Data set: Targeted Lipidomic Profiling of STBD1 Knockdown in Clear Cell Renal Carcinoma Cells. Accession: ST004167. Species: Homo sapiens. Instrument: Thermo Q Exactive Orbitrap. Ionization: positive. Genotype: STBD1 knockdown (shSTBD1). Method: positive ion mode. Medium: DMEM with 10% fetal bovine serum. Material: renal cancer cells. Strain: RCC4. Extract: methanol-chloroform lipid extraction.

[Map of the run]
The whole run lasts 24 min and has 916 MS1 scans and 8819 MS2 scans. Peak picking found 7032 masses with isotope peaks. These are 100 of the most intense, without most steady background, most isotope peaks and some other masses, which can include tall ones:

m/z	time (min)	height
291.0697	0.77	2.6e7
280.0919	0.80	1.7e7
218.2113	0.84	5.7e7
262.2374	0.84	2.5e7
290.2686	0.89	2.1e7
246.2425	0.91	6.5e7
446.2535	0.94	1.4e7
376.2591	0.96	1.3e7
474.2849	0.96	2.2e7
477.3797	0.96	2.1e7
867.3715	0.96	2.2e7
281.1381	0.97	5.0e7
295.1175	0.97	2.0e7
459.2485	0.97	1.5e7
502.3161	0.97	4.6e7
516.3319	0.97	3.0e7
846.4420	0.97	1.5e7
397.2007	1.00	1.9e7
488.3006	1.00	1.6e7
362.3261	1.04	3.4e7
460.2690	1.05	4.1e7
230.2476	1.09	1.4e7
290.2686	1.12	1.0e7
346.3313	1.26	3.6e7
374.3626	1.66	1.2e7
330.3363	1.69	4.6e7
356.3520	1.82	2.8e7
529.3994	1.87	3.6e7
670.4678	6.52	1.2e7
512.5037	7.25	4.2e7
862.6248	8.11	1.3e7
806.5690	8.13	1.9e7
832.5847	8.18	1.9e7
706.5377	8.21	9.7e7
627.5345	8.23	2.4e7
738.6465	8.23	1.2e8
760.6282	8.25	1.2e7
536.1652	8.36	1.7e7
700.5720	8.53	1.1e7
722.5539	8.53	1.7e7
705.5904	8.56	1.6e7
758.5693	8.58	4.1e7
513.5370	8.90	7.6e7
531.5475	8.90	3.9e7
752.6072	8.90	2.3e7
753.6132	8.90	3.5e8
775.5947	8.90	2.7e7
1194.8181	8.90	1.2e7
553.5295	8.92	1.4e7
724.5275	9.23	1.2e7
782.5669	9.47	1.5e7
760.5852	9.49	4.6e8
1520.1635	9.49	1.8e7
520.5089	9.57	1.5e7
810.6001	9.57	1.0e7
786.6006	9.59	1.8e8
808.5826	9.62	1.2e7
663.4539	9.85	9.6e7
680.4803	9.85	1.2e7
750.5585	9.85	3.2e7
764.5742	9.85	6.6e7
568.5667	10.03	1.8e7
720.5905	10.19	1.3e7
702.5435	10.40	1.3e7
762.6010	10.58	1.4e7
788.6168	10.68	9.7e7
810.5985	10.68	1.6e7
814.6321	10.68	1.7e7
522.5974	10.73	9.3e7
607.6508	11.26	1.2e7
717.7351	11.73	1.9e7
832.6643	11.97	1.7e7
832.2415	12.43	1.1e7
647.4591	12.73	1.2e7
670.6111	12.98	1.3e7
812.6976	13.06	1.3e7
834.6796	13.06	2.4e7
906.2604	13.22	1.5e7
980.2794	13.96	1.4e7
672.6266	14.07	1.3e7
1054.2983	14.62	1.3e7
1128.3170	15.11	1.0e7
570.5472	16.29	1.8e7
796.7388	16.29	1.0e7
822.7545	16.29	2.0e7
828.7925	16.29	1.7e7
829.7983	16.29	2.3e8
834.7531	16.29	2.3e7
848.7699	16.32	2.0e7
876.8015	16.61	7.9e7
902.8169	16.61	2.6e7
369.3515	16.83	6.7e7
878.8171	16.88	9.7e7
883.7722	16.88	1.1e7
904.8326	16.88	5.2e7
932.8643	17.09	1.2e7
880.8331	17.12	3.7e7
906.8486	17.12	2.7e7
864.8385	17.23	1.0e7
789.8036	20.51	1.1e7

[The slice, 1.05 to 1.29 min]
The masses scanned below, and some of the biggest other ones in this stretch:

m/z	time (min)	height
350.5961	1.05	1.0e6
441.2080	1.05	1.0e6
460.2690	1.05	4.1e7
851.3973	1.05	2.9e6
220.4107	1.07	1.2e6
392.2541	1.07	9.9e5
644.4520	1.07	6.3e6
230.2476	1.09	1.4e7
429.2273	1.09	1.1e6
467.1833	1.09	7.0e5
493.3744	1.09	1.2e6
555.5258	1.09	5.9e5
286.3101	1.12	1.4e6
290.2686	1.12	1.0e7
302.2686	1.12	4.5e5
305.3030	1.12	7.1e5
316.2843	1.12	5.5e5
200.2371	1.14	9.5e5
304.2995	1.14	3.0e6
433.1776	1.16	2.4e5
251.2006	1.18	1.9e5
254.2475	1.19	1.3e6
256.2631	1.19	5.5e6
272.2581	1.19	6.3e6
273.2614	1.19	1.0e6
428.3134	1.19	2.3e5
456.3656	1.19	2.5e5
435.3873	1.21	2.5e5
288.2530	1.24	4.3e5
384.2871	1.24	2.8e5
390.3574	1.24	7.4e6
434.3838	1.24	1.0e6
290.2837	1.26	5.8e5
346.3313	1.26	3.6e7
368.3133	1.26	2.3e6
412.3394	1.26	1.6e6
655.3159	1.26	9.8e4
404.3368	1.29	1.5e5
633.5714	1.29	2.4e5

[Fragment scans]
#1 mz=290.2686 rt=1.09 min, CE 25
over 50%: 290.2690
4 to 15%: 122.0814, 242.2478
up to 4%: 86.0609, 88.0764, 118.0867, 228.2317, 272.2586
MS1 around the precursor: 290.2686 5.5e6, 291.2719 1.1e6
C16H36NO3+; most likely C16H35NO3 as [M+H]+. No structure assigned.

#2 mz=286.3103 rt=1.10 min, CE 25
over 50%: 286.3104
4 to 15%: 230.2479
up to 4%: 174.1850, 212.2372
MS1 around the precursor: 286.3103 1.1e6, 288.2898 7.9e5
Composition C18H40NO+; not identified further.

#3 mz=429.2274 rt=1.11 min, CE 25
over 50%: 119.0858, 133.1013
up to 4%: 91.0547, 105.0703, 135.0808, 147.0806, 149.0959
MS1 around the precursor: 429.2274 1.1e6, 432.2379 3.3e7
Composition C25H33O6+; not identified further. This scan alone may not settle the call. Estimated probability 0.97.
Fragment ions:
- m/z 119.0858 C9H11+
- m/z 133.1013 C10H13+

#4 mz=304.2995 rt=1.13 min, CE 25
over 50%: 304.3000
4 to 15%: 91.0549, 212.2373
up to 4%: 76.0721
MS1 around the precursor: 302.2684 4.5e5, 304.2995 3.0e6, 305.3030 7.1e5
Composition C21H38N+; not identified further.

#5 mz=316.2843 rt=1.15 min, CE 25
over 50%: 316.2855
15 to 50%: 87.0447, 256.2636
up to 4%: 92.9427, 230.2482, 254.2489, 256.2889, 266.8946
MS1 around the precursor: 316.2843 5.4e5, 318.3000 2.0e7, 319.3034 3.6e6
Composition C18H38NO3+; not identified further. Estimated probability 1.00.
Fragment ions:
- m/z 87.0447 C4H7O2+
- m/z 230.2482 C14H32NO+ loss of C4H6O2
- m/z 254.2489 C16H32NO+ loss of C2H6O2
- m/z 316.2855 C18H38NO3+ precursor

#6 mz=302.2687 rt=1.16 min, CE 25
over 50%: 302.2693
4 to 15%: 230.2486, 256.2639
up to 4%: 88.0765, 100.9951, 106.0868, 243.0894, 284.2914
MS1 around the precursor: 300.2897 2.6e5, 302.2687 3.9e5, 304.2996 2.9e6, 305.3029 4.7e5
Best ion formula, uncertain: C17H36NO3+. Estimated probability 0.70.
Structure candidates for C17H35NO3 [M+H]+, most likely first:
- CCCCCCCCCCCCCNC(C(=O)O)C(C)O (37%)
- 3-hydroxy-2-(tetradecylamino)propanoic acid, CCCCCCCCCCCCCCNC(CO)C(=O)O (9%)
- not listed (54%)
Fragment ions:
- m/z 88.0765 C4H10NO+
- m/z 106.0868 C4H12NO2+ loss of C13H24O
- m/z 230.2486 C14H32NO+ loss of C3H4O2
- m/z 256.2639 C16H34NO+ loss of CH2O2
- m/z 302.2693 C17H36NO3+ precursor

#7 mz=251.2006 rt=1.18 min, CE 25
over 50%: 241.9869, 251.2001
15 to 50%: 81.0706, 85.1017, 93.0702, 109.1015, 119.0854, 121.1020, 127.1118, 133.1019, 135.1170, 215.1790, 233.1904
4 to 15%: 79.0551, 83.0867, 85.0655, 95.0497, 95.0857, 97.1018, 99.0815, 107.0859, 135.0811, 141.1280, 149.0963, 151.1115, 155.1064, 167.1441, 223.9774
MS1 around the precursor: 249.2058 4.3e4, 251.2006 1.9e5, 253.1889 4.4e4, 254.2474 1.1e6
Neutral losses: H2O to 233.1904. Small ions: 167.1441 C11H19O+, 141.1280 C9H17O+, 135.1170 C10H15+, 135.0811 C9H11O+, 133.1019 C10H13+, 121.1020 C9H13+, 109.1015 C8H13+, 107.0859 C8H11+, 99.0815 C6H11O+, 97.1018 C7H13+, 95.0857 C7H11+, 95.0497 C6H7O+, 93.0702 C7H9+, 85.1017 C6H13+, 85.0655 C5H9O+, 81.0706 C6H9+, 79.0551 C6H7+.

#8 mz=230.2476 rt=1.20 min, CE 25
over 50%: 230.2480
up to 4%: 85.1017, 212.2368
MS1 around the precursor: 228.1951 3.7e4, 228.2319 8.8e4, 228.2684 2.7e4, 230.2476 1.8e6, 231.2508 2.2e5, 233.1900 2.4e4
Composition C14H32NO+; not identified further. This scan alone may not settle the call.

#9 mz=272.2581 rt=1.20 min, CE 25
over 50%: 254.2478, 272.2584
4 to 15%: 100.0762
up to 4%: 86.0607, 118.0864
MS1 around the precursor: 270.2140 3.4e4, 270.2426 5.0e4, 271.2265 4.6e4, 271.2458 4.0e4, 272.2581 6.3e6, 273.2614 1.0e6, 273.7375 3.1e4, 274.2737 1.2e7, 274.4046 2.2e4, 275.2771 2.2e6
Best ion formula, uncertain: C16H34NO2+. This scan alone may not settle the call.

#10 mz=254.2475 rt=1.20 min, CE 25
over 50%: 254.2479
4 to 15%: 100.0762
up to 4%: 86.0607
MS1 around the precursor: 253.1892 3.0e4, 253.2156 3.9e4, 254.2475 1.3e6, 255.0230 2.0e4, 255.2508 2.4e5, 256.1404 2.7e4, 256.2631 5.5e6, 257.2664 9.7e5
Composition C16H32NO+; not identified further. Estimated probability 0.99.
Fragment ions:
- m/z 86.0607 C4H8NO+ loss of C12H24
- m/z 100.0762 C5H10NO+ loss of C11H22
- m/z 254.2479 C16H32NO+ precursor

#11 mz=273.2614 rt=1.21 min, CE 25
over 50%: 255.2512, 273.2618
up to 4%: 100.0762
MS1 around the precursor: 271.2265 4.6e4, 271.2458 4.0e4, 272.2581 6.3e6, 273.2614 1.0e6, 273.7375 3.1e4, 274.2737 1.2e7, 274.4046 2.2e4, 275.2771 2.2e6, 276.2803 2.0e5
Best ion formula, uncertain: C16H34NO2+. The selected precursor is its M+1 isotope peak.

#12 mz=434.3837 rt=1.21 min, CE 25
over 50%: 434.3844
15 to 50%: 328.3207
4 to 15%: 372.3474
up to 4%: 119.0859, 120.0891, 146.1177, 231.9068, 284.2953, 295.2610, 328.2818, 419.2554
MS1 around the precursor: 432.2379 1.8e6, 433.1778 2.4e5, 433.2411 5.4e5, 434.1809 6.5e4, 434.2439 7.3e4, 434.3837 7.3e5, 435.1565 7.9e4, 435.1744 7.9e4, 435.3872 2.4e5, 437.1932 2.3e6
Composition C24H52NO5+; not identified further. This scan alone may not settle the call.

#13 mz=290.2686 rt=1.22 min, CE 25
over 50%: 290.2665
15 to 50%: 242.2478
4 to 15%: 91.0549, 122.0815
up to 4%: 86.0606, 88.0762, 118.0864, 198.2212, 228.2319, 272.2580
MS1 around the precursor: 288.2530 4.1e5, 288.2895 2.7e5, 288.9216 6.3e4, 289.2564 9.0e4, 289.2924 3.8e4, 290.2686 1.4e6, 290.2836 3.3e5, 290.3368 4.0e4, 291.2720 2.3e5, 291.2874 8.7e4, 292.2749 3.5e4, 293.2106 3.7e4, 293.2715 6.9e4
Small ions: 122.0815 C4H12NO3+, 118.0864 C5H12NO2+, 88.0762 C4H10NO+, 86.0606 C4H8NO+.

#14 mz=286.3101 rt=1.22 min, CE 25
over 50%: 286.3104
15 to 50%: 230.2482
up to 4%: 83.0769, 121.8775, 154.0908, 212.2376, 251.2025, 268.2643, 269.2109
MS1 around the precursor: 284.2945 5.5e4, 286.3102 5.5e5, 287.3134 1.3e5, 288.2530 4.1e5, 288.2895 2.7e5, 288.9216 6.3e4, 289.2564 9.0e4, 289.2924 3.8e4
Best ion formula, uncertain: C18H40NO+. Estimated probability 0.79.
Fragment ions:
- m/z 212.2376 C14H30N+ loss of C4H10O
- m/z 230.2482 C14H32NO+ loss of C4H8
- m/z 286.3104 C18H40NO+ precursor

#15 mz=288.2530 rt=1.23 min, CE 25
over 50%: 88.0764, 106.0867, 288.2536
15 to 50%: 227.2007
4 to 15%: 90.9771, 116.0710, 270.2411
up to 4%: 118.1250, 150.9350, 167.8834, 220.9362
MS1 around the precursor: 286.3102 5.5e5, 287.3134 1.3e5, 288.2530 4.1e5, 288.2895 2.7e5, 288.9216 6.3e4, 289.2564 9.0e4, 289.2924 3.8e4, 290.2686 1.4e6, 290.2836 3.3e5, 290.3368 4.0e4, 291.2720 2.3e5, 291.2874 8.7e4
Lauryl diethanolamide, CCCCCCCCCCCC(=O)N(CCO)CCO or a close isomer (C16H33NO3, [M+H]+). Estimated probability 0.98.
Structure candidates for C16H33NO3 [M+H]+, most likely first:
- Lauryl diethanolamide, CCCCCCCCCCCC(=O)N(CCO)CCO (16%)
- not listed (84%)
Fragment ions:
- m/z 88.0764 C4H10NO+
- m/z 106.0867 C4H12NO2+ loss of C12H22O
- m/z 116.0710 C5H10NO2+ loss of C11H24O
- m/z 227.2007 C14H27O2+ loss of C2H7NO
- m/z 288.2536 C16H34NO3+ precursor

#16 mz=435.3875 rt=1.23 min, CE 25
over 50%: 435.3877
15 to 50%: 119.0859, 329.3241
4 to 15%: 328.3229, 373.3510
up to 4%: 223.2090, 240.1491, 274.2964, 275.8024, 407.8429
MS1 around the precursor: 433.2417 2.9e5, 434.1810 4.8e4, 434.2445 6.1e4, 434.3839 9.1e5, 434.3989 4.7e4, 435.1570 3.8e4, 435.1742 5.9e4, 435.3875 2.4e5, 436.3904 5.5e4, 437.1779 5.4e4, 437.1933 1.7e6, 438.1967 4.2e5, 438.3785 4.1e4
Composition C24H52NO5+; not identified further. The selected precursor is its M+1 isotope peak.

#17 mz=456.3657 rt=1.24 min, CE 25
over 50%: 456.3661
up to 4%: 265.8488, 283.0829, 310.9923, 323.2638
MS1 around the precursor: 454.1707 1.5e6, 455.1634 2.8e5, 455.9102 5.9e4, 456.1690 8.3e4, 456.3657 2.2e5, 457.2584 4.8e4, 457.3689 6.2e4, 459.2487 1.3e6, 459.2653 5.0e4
Composition C24H51NNaO5+; not identified further. This ion alone may not settle the call.

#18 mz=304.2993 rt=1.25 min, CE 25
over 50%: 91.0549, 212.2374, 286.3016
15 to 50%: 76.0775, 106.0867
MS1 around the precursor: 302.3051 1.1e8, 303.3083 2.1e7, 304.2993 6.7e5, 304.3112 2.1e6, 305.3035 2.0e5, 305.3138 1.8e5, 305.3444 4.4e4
Tentatively Benzododecinium, CCCCCCCCCCCC[N+](C)(C)Cc1ccccc1 or a related isomer (C21H38N, [M]+). Estimated probability 0.59. Likely class: Benzene and substituted derivatives. This scan alone may not settle the call. The spectrum may be mixed.
Fragment ions:
- m/z 91.0549 C7H7+
- m/z 212.2374 C14H30N+ loss of C7H8

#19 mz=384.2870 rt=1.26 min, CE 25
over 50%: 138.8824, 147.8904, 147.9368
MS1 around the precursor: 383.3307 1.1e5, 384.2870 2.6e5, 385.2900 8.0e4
Composition C20H43KNO3+; not identified further. This ion alone may not settle the call.

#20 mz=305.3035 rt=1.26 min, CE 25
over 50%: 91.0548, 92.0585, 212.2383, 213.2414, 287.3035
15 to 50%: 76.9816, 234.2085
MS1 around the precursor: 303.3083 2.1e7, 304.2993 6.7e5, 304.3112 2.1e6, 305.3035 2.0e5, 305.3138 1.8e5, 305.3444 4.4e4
Composition C21H38N+; not identified further. The selected precursor is its M+1 isotope peak. The spectrum may be mixed.

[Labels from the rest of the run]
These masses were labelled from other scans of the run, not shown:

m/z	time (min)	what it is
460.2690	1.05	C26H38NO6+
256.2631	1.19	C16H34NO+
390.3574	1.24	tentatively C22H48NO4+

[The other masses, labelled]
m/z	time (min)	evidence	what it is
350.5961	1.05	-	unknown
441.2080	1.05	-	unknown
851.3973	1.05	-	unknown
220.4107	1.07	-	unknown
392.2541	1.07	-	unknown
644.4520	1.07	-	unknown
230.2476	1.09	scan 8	probably C14H32NO+
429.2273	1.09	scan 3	probably C25H33O6+
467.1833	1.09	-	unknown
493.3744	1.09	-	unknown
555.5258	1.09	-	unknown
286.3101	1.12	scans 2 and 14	probably C18H40NO+, in a PEG-type series, so probably a contaminant
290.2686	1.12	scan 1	probably C16H35NO3 [M+H]+, in a PEG-type series, so probably a contaminant
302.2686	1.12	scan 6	tentatively C17H36NO3+
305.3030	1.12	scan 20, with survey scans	probably an isotope peak of 304.2995
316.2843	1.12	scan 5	C18H38NO3+
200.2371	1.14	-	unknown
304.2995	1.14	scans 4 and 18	tentatively Benzododecinium or an isomer, C21H38N [M]+ (the spectrum may be mixed), usually a lab contaminant
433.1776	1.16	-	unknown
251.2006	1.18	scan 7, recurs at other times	unknown (perhaps background, or a peak's tail)
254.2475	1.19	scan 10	C16H32NO+
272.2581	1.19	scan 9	tentatively C16H34NO2+
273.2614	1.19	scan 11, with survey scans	probably an isotope peak of 272.2581
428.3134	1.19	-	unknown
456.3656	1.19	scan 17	probably C24H51NNaO5+
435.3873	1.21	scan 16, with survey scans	probably an isotope peak of 434.3838
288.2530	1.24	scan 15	Lauryl diethanolamide or an isomer, C16H33NO3 [M+H]+, usually a lab contaminant
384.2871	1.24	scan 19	probably C20H43KNO3+, which with 346.3313 and 368.3133 fits [M+K]+ of C20H43NO3
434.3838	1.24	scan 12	probably C24H52NO5+
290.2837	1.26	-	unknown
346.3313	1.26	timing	probably [M+H]+ of the molecule that gives 384.2871 (C20H43NO3)
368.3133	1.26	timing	probably [M+Na]+ of the molecule that gives 384.2871 (C20H43NO3)
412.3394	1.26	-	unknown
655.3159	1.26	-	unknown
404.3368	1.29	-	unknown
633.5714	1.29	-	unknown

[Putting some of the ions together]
- At 1.24 min, 3 masses probably come from one molecule, C20H43NO3: 384.2871 [M+K]+, 346.3313 [M+H]+ and 368.3133 [M+Na]+.